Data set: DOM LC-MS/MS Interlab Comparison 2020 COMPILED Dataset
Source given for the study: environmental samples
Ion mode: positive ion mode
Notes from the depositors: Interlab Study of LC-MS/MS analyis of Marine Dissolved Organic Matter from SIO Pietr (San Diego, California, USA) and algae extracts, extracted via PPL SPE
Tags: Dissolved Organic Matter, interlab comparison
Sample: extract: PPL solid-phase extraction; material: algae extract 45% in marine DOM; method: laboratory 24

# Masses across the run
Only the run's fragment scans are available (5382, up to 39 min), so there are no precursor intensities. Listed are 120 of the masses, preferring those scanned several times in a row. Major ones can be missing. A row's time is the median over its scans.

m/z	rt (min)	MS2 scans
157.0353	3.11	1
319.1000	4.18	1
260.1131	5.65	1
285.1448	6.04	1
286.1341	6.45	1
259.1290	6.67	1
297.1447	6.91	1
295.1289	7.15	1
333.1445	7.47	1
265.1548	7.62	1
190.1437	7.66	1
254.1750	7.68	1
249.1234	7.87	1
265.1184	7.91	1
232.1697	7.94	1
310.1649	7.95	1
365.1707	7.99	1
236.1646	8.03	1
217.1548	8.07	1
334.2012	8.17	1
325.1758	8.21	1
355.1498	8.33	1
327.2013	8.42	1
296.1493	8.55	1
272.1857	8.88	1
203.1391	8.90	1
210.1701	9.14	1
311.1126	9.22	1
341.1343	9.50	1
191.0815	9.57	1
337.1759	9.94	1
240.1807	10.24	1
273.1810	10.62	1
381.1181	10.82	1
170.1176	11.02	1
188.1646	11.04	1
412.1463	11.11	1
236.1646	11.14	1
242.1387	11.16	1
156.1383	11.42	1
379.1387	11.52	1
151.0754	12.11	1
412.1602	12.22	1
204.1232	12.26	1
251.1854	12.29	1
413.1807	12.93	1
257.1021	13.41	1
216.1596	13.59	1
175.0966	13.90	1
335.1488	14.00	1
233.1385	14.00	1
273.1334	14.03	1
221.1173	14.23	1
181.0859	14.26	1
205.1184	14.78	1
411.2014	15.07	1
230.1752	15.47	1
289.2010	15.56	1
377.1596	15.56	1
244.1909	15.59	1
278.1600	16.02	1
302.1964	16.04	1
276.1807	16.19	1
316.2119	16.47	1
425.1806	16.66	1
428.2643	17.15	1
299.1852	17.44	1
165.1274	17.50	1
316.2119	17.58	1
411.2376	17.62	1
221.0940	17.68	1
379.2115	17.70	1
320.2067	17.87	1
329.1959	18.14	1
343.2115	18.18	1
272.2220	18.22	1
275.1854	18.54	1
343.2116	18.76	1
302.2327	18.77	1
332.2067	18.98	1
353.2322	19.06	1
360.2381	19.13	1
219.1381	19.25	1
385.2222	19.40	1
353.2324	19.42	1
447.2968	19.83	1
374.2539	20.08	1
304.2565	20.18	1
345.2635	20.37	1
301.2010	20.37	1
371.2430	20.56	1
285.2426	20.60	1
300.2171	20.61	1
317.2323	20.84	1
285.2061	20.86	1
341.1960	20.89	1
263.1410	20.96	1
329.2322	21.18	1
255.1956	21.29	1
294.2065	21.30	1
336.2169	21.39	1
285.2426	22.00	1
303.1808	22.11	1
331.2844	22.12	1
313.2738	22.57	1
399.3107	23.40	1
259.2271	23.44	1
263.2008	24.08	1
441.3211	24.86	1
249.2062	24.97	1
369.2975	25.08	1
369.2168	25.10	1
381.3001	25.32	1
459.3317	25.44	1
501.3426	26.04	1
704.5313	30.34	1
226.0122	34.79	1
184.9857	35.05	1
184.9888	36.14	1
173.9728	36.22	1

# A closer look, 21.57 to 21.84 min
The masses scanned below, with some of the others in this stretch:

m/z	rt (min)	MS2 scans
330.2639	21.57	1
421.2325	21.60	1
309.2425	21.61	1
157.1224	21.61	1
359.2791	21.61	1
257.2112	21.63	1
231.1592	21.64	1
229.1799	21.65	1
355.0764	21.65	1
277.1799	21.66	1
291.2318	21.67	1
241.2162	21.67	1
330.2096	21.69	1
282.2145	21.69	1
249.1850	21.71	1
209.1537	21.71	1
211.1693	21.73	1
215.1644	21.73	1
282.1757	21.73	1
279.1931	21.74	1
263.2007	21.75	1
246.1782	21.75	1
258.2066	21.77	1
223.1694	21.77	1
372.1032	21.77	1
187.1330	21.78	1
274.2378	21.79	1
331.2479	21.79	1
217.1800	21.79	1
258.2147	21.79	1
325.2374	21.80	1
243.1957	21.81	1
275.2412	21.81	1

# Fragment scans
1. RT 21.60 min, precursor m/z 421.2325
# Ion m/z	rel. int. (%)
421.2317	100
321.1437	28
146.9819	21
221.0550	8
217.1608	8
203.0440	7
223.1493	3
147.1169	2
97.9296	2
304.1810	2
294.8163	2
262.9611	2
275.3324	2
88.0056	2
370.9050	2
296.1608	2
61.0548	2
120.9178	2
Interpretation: [M+Na]+ of C18H39O7P; best candidate, uncertain: Tri(butoxyethyl)phosphate, CCCCOCCOP(=O)(OCCOCCCC)OCCOCCCC. Class: Organic phosphoric acids and derivatives.
Assigned peaks: 421.2317: precursor; 321.1437: C12H27NaO6P+ (loss of C6H12O); 223.1493: C17H19+; 221.0550: C6H15NaO5P+; 203.0440: C6H13NaO4P+; 147.1169: C11H15+; 146.9819: C2H5NaO4P+
Candidates for C18H39O7P [M+Na]+, with the chance of each: Tri(butoxyethyl)phosphate, CCCCOCCOP(=O)(OCCOCCCC)OCCOCCCC, p=0.60; other, p=0.40

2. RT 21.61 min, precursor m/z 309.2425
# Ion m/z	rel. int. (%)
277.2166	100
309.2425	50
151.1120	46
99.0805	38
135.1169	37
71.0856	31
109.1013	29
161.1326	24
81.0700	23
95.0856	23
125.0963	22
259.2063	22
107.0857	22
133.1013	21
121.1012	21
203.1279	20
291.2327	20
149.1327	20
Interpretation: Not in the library, but it fragments like FA 18:3;O offset by +14.0157 = +CH2. 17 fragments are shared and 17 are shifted. Ion C19H33O3+, neutral C19H32O3. The scaffold is a hypothesis.
Assigned peaks: 309.2425: precursor; 291.2327: C19H31O2+ (loss of H2O); 277.2166: C18H29O2+ (loss of CH4O); 161.1326: C12H17+ (loss of C7H16O3); 151.1120: C10H15O+ (loss of C9H18O2); 149.1327: C11H17+ (loss of C8H16O3); 135.1169: C10H15+ (loss of C9H18O3); 133.1013: C10H13+ (loss of C9H20O3); 125.0963: C8H13O+ (loss of C11H20O2); 121.1012: C9H13+ (loss of C10H20O3); 109.1013: C8H13+; 107.0857: C8H11+; 99.0805: C6H11O+; 95.0856: C7H11+; 81.0700: C6H9+; 71.0856: C5H11+

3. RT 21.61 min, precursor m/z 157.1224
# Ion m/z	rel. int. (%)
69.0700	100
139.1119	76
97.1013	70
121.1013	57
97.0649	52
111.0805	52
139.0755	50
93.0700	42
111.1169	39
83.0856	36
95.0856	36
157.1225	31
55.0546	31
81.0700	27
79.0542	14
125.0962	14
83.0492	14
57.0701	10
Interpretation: C9H17O2+; most likely C9H16O2 as [M+H]+. No structure assigned. Class: Lactones.
Assigned peaks: 157.1225: precursor; 139.1119: C9H15O+ (loss of H2O); 125.0962: C8H13O+ (loss of CH4O); 121.1013: C9H13+ (loss of 2 H2O); 111.1169: C8H15+ (loss of CH2O2); 111.0805: C7H11O+ (loss of C2H6O); 97.1013: C7H13+ (loss of C2H4O2); 97.0649: C6H9O+ (loss of C3H8O); 95.0856: C7H11+ (loss of C2H6O2); 93.0700: C7H9+; 83.0856: C6H11+ (loss of C3H6O2); 83.0492: C5H7O+ (loss of C4H10O); 81.0700: C6H9+ (loss of C3H8O2); 79.0542: C6H7+; 69.0700: C5H9+ (loss of C4H8O2); 57.0701: C4H9+ (loss of C5H8O2); 55.0546: C4H7+ (loss of C5H10O2)
Candidates for C9H16O2 [M+H]+, with the chance of each: Delta-nonalactone, CCCCC1CCCC(=O)O1, p=0.10; Allyl hexanoate, C=CCOC(=O)CCCCC, p=0.08; Hept-trans-2-en-1-yl acetate, CCCCC=CCOC(C)=O, p=0.06; 8-ethyloxocan-2-one, CCC1CCCCCC(=O)O1, p=0.06; -Nonanolactone, CCCCCC1CCC(=O)O1, p=0.05; other, p=0.65

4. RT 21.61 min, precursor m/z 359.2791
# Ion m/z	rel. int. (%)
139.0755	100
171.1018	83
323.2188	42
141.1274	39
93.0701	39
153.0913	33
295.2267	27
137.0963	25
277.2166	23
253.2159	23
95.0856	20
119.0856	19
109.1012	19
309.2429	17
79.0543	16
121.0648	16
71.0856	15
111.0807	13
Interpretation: Ion formula probably C20H39O5+. Another ion of the same compound would help confirm this.
Assigned peaks: 309.2429: C19H33O3+; 295.2267: C18H31O3+; 277.2166: C18H29O2+; 253.2159: C16H29O2+ (loss of C4H10O3); 171.1018: C9H15O3+ (loss of C11H24O2); 153.0913: C9H13O2+; 141.1274: C9H17O+; 139.0755: C8H11O2+; 137.0963: C9H13O+; 121.0648: C8H9O+; 119.0856: C9H11+; 111.0807: C7H11O+; 109.1012: C8H13+; 95.0856: C7H11+; 93.0701: C7H9+; 79.0543: C6H7+; 71.0856: C5H11+

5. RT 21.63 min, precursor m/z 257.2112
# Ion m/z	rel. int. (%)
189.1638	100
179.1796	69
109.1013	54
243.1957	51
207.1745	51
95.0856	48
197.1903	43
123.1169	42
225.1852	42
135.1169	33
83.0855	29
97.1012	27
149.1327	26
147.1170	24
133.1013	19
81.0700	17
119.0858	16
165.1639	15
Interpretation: C15H29O3+; most likely C15H28O3 as [M+H]+. No structure assigned.
Assigned peaks: 243.1957: C14H27O3+ (loss of CH2); 225.1852: C14H25O2+ (loss of CH4O); 207.1745: C14H23O+; 197.1903: C13H25O+ (loss of C2H4O2); 189.1638: C14H21+; 179.1796: C13H23+ (loss of C2H6O3); 165.1639: C12H21+ (loss of C3H8O3); 135.1169: C10H15+; 133.1013: C10H13+; 123.1169: C9H15+ (loss of C6H14O3); 119.0858: C9H11+; 109.1013: C8H13+ (loss of C7H16O3); 97.1012: C7H13+ (loss of C8H16O3); 95.0856: C7H11+ (loss of C8H18O3); 83.0855: C6H11+ (loss of C9H18O3); 81.0700: C6H9+ (loss of C9H20O3)

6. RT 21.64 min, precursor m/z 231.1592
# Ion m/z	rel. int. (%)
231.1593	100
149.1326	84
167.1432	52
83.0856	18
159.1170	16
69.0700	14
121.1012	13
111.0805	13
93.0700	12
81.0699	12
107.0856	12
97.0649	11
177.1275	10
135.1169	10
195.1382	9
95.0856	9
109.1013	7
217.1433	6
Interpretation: C12H23O4+; most likely C12H22O4 as [M+H]+. No structure assigned. Class: Fatty Acyls.
Assigned peaks: 231.1593: precursor; 217.1433: C11H21O4+ (loss of CH2); 195.1382: C12H19O2+ (loss of 2 H2O); 177.1275: C12H17O+ (loss of 3 H2O); 167.1432: C11H19O+ (loss of CH2O2 + H2O); 159.1170: C12H15+; 149.1326: C11H17+; 135.1169: C10H15+; 121.1012: C9H13+; 111.0805: C7H11O+ (loss of C5H12O3); 109.1013: C8H13+ (loss of C4H10O4); 107.0856: C8H11+; 97.0649: C6H9O+ (loss of C6H14O3); 95.0856: C7H11+ (loss of C5H12O4); 93.0700: C7H9+; 83.0856: C6H11+ (loss of C6H12O4); 81.0699: C6H9+ (loss of C6H14O4); 69.0700: C5H9+ (loss of C7H14O4)
Candidates for C12H22O4 [M+H]+, with the chance of each: Dodecanedioic acid, O=C(O)CCCCCCCCCCC(=O)O, p=0.20; other, p=0.80

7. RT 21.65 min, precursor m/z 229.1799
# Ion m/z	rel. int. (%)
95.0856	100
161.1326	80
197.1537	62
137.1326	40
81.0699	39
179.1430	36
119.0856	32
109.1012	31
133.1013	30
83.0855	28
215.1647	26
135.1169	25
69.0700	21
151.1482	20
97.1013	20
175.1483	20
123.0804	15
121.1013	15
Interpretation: C13H25O3+; most likely C13H24O3 as [M+H]+. No structure assigned.
Assigned peaks: 215.1647: C12H23O3+ (loss of CH2); 197.1537: C12H21O2+ (loss of CH4O); 179.1430: C12H19O+; 175.1483: C13H19+ (loss of 3 H2O); 161.1326: C12H17+; 151.1482: C11H19+ (loss of C2H6O3); 137.1326: C10H17+ (loss of C3H8O3); 135.1169: C10H15+; 133.1013: C10H13+; 123.0804: C8H11O+; 121.1013: C9H13+; 119.0856: C9H11+; 109.1012: C8H13+ (loss of C5H12O3); 97.1013: C7H13+ (loss of C6H12O3); 95.0856: C7H11+ (loss of C6H14O3); 83.0855: C6H11+ (loss of C7H14O3); 81.0699: C6H9+ (loss of C7H16O3); 69.0700: C5H9+ (loss of C8H16O3)

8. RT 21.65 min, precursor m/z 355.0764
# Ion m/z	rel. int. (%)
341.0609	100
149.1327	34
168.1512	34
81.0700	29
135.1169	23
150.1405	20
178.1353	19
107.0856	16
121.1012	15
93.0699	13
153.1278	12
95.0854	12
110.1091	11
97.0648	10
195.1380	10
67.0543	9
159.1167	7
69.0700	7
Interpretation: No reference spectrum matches. Tentative formulas, best first: C17H20ClO4S+ 0.17. Low-mass fragments fit 153.1278 C10H17O+, 149.1327 C11H17+, 135.1169 C10H15+, 121.1012 C9H13+, 107.0856 C8H11+, 97.0648 C6H9O+, 95.0854 C7H11+, 93.0699 C7H9+, 81.0700 C6H9+, 69.0700 C5H9+, 67.0543 C5H7+.

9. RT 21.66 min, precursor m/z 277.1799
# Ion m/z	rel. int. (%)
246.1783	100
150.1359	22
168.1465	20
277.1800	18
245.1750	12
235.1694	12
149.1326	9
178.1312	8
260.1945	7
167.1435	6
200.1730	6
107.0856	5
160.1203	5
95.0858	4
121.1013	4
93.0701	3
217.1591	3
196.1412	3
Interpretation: Composition C17H25O3+; not identified further. This scan alone may not settle the call. Some main peaks are unassigned, so the spectrum may be mixed.

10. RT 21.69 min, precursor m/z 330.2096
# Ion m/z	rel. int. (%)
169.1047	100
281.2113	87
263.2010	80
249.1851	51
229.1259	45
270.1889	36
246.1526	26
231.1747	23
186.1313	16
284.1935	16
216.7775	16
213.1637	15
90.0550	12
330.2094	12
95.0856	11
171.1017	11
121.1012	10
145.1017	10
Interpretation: Ion formula probably C17H32NO3S+.
Assigned peaks: 330.2094: precursor; 281.2113: C17H29O3+ (loss of H3NS); 270.1889: C15H28NOS+ (loss of C2H4O2); 263.2010: C17H27O2+; 249.1851: C16H25O2+; 246.1526: C12H24NO2S+ (loss of C5H8O); 231.1747: C16H23O+; 229.1259: C12H21O2S+ (loss of C5H11NO); 213.1637: C16H21+; 186.1313: C10H20NS+ (loss of C7H12O3); 171.1017: C9H15O3+ (loss of C8H17NS); 169.1047: C10H17S+ (loss of C7H15NO3); 145.1017: C11H13+; 121.1012: C9H13+; 95.0856: C7H11+; 90.0550: C3H8NO2+

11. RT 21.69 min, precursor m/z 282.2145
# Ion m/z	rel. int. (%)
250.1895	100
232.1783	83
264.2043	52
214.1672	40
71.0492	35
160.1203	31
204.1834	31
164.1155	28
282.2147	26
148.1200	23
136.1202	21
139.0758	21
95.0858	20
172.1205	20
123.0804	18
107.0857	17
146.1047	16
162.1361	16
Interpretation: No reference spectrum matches. Formula: undetermined. Losses from the precursor: H2O to 264.2043, CH4O to 250.1895. Low-mass fragments fit 71.0492 C4H7O+.

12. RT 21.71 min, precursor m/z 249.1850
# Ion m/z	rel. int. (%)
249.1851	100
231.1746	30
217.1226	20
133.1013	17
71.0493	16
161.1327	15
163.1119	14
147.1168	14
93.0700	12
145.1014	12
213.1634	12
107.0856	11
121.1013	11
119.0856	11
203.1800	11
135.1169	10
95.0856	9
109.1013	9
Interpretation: Composition C16H25O2+; not identified further.
Assigned peaks: 249.1851: precursor; 231.1746: C16H23O+ (loss of H2O); 213.1634: C16H21+ (loss of 2 H2O); 203.1800: C15H23+ (loss of CH2O2); 163.1119: C11H15O+ (loss of C5H10O); 161.1327: C12H17+ (loss of C4H8O2); 147.1168: C11H15+ (loss of C5H10O2); 145.1014: C11H13+ (loss of C5H12O2); 135.1169: C10H15+ (loss of C6H10O2); 133.1013: C10H13+ (loss of C6H12O2); 121.1013: C9H13+ (loss of C7H12O2); 119.0856: C9H11+ (loss of C7H14O2); 109.1013: C8H13+ (loss of C8H12O2); 107.0856: C8H11+ (loss of C8H14O2); 95.0856: C7H11+ (loss of C9H14O2); 93.0700: C7H9+ (loss of C9H16O2); 71.0493: C4H7O+ (loss of C12H18O)

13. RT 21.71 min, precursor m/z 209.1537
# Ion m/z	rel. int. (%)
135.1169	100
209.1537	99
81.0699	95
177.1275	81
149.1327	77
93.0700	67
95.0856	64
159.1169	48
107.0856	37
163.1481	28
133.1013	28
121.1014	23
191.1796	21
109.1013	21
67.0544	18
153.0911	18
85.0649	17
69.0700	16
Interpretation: Composition C13H21O2+; not identified further. Possibly formed in the source.
Assigned peaks: 209.1537: precursor; 177.1275: C12H17O+ (loss of CH4O); 163.1481: C12H19+ (loss of CH2O2); 159.1169: C12H15+; 153.0911: C9H13O2+ (loss of C4H8); 149.1327: C11H17+ (loss of C2H4O2); 135.1169: C10H15+ (loss of C3H6O2); 133.1013: C10H13+ (loss of C3H8O2); 121.1014: C9H13+ (loss of C4H8O2); 109.1013: C8H13+ (loss of C5H8O2); 107.0856: C8H11+ (loss of C5H10O2); 95.0856: C7H11+ (loss of C6H10O2); 93.0700: C7H9+ (loss of C6H12O2); 85.0649: C5H9O+ (loss of C8H12O); 81.0699: C6H9+ (loss of C7H12O2); 69.0700: C5H9+ (loss of C8H12O2); 67.0544: C5H7+ (loss of C8H14O2)

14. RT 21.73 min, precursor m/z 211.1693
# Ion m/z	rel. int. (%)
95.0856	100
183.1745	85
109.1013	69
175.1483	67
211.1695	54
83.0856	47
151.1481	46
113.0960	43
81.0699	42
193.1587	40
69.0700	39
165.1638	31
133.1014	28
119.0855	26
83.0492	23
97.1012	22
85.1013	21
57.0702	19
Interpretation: C13H23O2+; most likely C13H22O2 as [M+H]+. No structure assigned.
Assigned peaks: 211.1695: precursor; 193.1587: C13H21O+ (loss of H2O); 183.1745: C12H23O+ (loss of CO); 175.1483: C13H19+ (loss of 2 H2O); 165.1638: C12H21+ (loss of CH2O2); 151.1481: C11H19+ (loss of C2H4O2); 133.1014: C10H13+; 113.0960: C7H13O+ (loss of C6H10O); 109.1013: C8H13+ (loss of C5H10O2); 97.1012: C7H13+ (loss of C6H10O2); 95.0856: C7H11+ (loss of C6H12O2); 85.1013: C6H13+ (loss of C7H10O2); 83.0856: C6H11+ (loss of C7H12O2); 83.0492: C5H7O+ (loss of C8H16O); 81.0699: C6H9+ (loss of C7H14O2); 69.0700: C5H9+ (loss of C8H14O2); 57.0702: C4H9+ (loss of C9H14O2)

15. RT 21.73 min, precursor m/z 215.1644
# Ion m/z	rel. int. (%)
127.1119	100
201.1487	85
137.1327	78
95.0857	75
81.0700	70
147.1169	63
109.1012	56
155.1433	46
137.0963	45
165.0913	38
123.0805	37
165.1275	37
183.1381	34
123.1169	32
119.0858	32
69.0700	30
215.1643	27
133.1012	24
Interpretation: C12H23O3+; most likely C12H22O3 as [M+H]+. No structure assigned.
Assigned peaks: 215.1643: precursor; 201.1487: C11H21O3+ (loss of CH2); 183.1381: C11H19O2+ (loss of CH4O); 165.1275: C11H17O+; 155.1433: C10H19O+ (loss of C2H4O2); 147.1169: C11H15+; 137.1327: C10H17+ (loss of C2H6O3); 137.0963: C9H13O+; 133.1012: C10H13+; 127.1119: C8H15O+ (loss of C4H8O2); 123.1169: C9H15+ (loss of C3H8O3); 119.0858: C9H11+; 109.1012: C8H13+ (loss of C4H10O3); 95.0857: C7H11+ (loss of C5H12O3); 81.0700: C6H9+ (loss of C6H14O3); 69.0700: C5H9+ (loss of C7H14O3)

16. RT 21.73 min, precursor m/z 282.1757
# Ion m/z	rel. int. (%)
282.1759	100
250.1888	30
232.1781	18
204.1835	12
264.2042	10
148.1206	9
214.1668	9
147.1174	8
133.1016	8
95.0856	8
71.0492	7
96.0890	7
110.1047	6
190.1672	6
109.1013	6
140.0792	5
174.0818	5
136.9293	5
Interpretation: Ion formula probably C14H26NaO4+. What was isolated is the M+1 isotope of that ion.

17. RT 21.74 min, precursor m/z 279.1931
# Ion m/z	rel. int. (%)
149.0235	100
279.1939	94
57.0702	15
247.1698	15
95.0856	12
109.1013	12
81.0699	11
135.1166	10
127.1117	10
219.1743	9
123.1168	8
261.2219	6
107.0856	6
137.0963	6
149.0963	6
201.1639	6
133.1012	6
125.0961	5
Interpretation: Composition C15H28NaO3+; not identified further. Another ion of the same compound would help confirm this.

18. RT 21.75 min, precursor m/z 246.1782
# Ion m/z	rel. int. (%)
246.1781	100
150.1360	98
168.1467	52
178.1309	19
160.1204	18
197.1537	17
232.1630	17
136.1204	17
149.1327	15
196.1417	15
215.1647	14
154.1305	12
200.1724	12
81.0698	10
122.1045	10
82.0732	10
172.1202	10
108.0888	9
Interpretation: Ion formula probably C13H25O4+. What was isolated is the M+1 isotope of that ion.

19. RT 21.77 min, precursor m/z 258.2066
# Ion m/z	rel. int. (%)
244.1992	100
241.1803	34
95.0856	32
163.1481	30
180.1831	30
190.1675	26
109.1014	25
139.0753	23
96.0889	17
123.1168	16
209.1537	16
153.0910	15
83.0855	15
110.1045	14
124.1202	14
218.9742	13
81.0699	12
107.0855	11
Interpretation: C14H28NO3+; most likely C14H24O3 as [M+NH4]+. No structure assigned. Some main peaks are unassigned, so the spectrum may be mixed.

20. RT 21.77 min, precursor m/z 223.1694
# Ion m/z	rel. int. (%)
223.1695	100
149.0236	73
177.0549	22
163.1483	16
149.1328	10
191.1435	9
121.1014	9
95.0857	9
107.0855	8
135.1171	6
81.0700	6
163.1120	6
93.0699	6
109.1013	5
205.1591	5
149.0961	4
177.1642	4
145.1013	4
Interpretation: Composition C14H23O2+; not identified further.

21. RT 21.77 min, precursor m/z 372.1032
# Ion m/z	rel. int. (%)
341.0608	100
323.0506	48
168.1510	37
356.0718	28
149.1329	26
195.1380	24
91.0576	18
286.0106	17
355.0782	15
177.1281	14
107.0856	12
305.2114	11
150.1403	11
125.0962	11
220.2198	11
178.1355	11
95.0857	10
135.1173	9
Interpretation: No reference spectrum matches. Tentative formulas, best first: C17H23ClNO4S+ 0.18. Losses from the precursor: CH5N to 341.0608. Low-mass fragments fit 149.1329 C11H17+, 135.1173 C10H15+, 125.0962 C8H13O+, 107.0856 C8H11+, 95.0857 C7H11+.

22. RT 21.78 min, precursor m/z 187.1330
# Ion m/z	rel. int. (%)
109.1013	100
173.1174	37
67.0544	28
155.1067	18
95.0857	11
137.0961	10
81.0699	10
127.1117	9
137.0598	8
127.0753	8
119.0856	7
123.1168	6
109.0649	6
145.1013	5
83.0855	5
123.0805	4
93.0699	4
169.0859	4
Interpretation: Composition C10H19O3+; not identified further.
Assigned peaks: 173.1174: C9H17O3+ (loss of CH2); 155.1067: C9H15O2+ (loss of CH4O); 137.0961: C9H13O+; 127.1117: C8H15O+ (loss of C2H4O2); 127.0753: C7H11O2+ (loss of C3H8O); 123.1168: C9H15+ (loss of CH2O2 + H2O); 119.0856: C9H11+; 109.1013: C8H13+ (loss of C2H6O3); 109.0649: C7H9O+; 95.0857: C7H11+ (loss of C3H8O3); 83.0855: C6H11+ (loss of C4H8O3); 81.0699: C6H9+ (loss of C4H10O3); 67.0544: C5H7+ (loss of C5H12O3)

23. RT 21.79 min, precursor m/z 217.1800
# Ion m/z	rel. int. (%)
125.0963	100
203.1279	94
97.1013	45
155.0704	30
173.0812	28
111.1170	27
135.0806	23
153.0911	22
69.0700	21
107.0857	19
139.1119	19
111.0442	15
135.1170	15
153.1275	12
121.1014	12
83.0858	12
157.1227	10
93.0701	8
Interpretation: C12H25O3+; most likely C12H24O3 as [M+H]+. No structure assigned.

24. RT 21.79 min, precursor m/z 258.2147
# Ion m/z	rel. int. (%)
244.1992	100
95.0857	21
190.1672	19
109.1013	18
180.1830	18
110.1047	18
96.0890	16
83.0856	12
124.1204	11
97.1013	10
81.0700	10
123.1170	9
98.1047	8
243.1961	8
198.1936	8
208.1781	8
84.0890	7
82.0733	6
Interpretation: Ion formula probably C15H29O3+. What was isolated is the M+1 isotope of that ion.

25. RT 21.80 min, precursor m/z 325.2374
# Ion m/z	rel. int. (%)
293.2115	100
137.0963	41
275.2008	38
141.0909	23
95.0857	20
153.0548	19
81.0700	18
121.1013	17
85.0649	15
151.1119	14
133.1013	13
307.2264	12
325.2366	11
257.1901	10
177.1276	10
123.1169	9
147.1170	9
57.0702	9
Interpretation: C19H33O4+; most likely C19H32O4 as [M+H]+. No structure assigned.
Assigned peaks: 325.2366: precursor; 307.2264: C19H31O3+ (loss of H2O); 293.2115: C18H29O3+ (loss of CH4O); 275.2008: C18H27O2+; 257.1901: C18H25O+; 177.1276: C12H17O+ (loss of C7H16O3); 153.0548: C8H9O3+ (loss of C11H24O); 151.1119: C10H15O+ (loss of C9H18O3); 147.1170: C11H15+ (loss of C8H18O4); 141.0909: C8H13O2+ (loss of C11H20O2); 137.0963: C9H13O+ (loss of C10H20O3); 133.1013: C10H13+ (loss of C9H20O4); 123.1169: C9H15+; 121.1013: C9H13+; 95.0857: C7H11+; 85.0649: C5H9O+; 81.0700: C6H9+; 57.0702: C4H9+

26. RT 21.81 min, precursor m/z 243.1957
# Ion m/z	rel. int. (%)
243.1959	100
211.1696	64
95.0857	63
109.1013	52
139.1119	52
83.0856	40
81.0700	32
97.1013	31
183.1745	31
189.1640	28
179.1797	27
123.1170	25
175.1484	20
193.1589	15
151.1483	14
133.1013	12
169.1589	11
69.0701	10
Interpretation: Composition C14H27O3+; not identified further.
Assigned peaks: 243.1959: precursor; 211.1696: C13H23O2+ (loss of CH4O); 193.1589: C13H21O+; 189.1640: C14H21+ (loss of 3 H2O); 183.1745: C12H23O+ (loss of C2H4O2); 179.1797: C13H23+ (loss of CH2O2 + H2O); 175.1484: C13H19+; 169.1589: C11H21O+ (loss of C3H6O2); 151.1483: C11H19+ (loss of C3H8O3); 139.1119: C9H15O+ (loss of C5H12O2); 133.1013: C10H13+; 123.1170: C9H15+ (loss of C5H12O3); 109.1013: C8H13+ (loss of C6H14O3); 97.1013: C7H13+ (loss of C7H14O3); 95.0857: C7H11+ (loss of C7H16O3); 83.0856: C6H11+ (loss of C8H16O3); 81.0700: C6H9+ (loss of C8H18O3); 69.0701: C5H9+ (loss of C9H18O3)

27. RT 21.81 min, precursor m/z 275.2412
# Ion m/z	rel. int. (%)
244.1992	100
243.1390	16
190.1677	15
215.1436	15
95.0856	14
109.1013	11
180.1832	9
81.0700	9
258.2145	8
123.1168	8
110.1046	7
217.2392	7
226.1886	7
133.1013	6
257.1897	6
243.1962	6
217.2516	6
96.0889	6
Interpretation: Composition C15H32NO3+; not identified further. What was isolated is the M+1 isotope of that ion.

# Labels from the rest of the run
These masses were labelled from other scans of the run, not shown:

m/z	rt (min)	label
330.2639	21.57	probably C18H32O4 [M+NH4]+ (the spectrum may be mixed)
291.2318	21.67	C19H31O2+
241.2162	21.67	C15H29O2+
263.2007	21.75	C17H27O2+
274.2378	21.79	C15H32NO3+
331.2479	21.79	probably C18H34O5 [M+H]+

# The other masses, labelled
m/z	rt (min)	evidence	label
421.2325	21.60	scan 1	tentatively Tri(butoxyethyl)phosphate, C18H39O7P [M+Na]+, usually a lab contaminant
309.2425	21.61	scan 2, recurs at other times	C19H33O3+ (perhaps background, or a peak's tail)
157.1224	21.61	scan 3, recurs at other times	probably C9H16O2 [M+H]+ (perhaps background, or a peak's tail)
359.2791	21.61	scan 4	tentatively C20H39O5+
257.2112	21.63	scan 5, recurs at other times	probably C15H28O3 [M+H]+ (perhaps background, or a peak's tail)
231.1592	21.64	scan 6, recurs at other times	probably C12H22O4 [M+H]+ (perhaps background, or a peak's tail)
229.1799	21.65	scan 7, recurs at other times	probably C13H24O3 [M+H]+ (perhaps background, or a peak's tail)
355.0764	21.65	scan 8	no label
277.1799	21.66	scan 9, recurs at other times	probably C17H25O3+ (the spectrum may be mixed) (perhaps background, or a peak's tail)
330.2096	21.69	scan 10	tentatively C17H32NO3S+
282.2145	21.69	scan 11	no label
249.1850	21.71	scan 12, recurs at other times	C16H25O2+ (perhaps background, or a peak's tail)
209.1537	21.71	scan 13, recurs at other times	C13H21O2+ (perhaps background, or a peak's tail)
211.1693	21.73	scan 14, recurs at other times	probably C13H22O2 [M+H]+ (perhaps background, or a peak's tail)
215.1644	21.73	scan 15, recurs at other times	probably C12H22O3 [M+H]+ (perhaps background, or a peak's tail)
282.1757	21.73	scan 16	perhaps an isotope peak of C14H26NaO4+
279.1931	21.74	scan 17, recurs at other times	probably C15H28NaO3+ (perhaps background, or a peak's tail)
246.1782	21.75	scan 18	perhaps an isotope peak of C13H25O4+
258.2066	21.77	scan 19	probably C14H24O3 [M+NH4]+ (the spectrum may be mixed)
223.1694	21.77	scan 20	probably C14H23O2+
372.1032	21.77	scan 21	no label
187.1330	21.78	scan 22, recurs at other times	C10H19O3+ (perhaps background, or a peak's tail)
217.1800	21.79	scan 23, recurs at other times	probably C12H24O3 [M+H]+ (perhaps background, or a peak's tail)
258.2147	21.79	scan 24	perhaps an isotope peak of C15H29O3+
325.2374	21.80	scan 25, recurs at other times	probably C19H32O4 [M+H]+ (perhaps background, or a peak's tail)
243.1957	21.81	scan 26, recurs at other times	C14H27O3+ (perhaps background, or a peak's tail)
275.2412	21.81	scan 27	perhaps an isotope peak of C15H32NO3+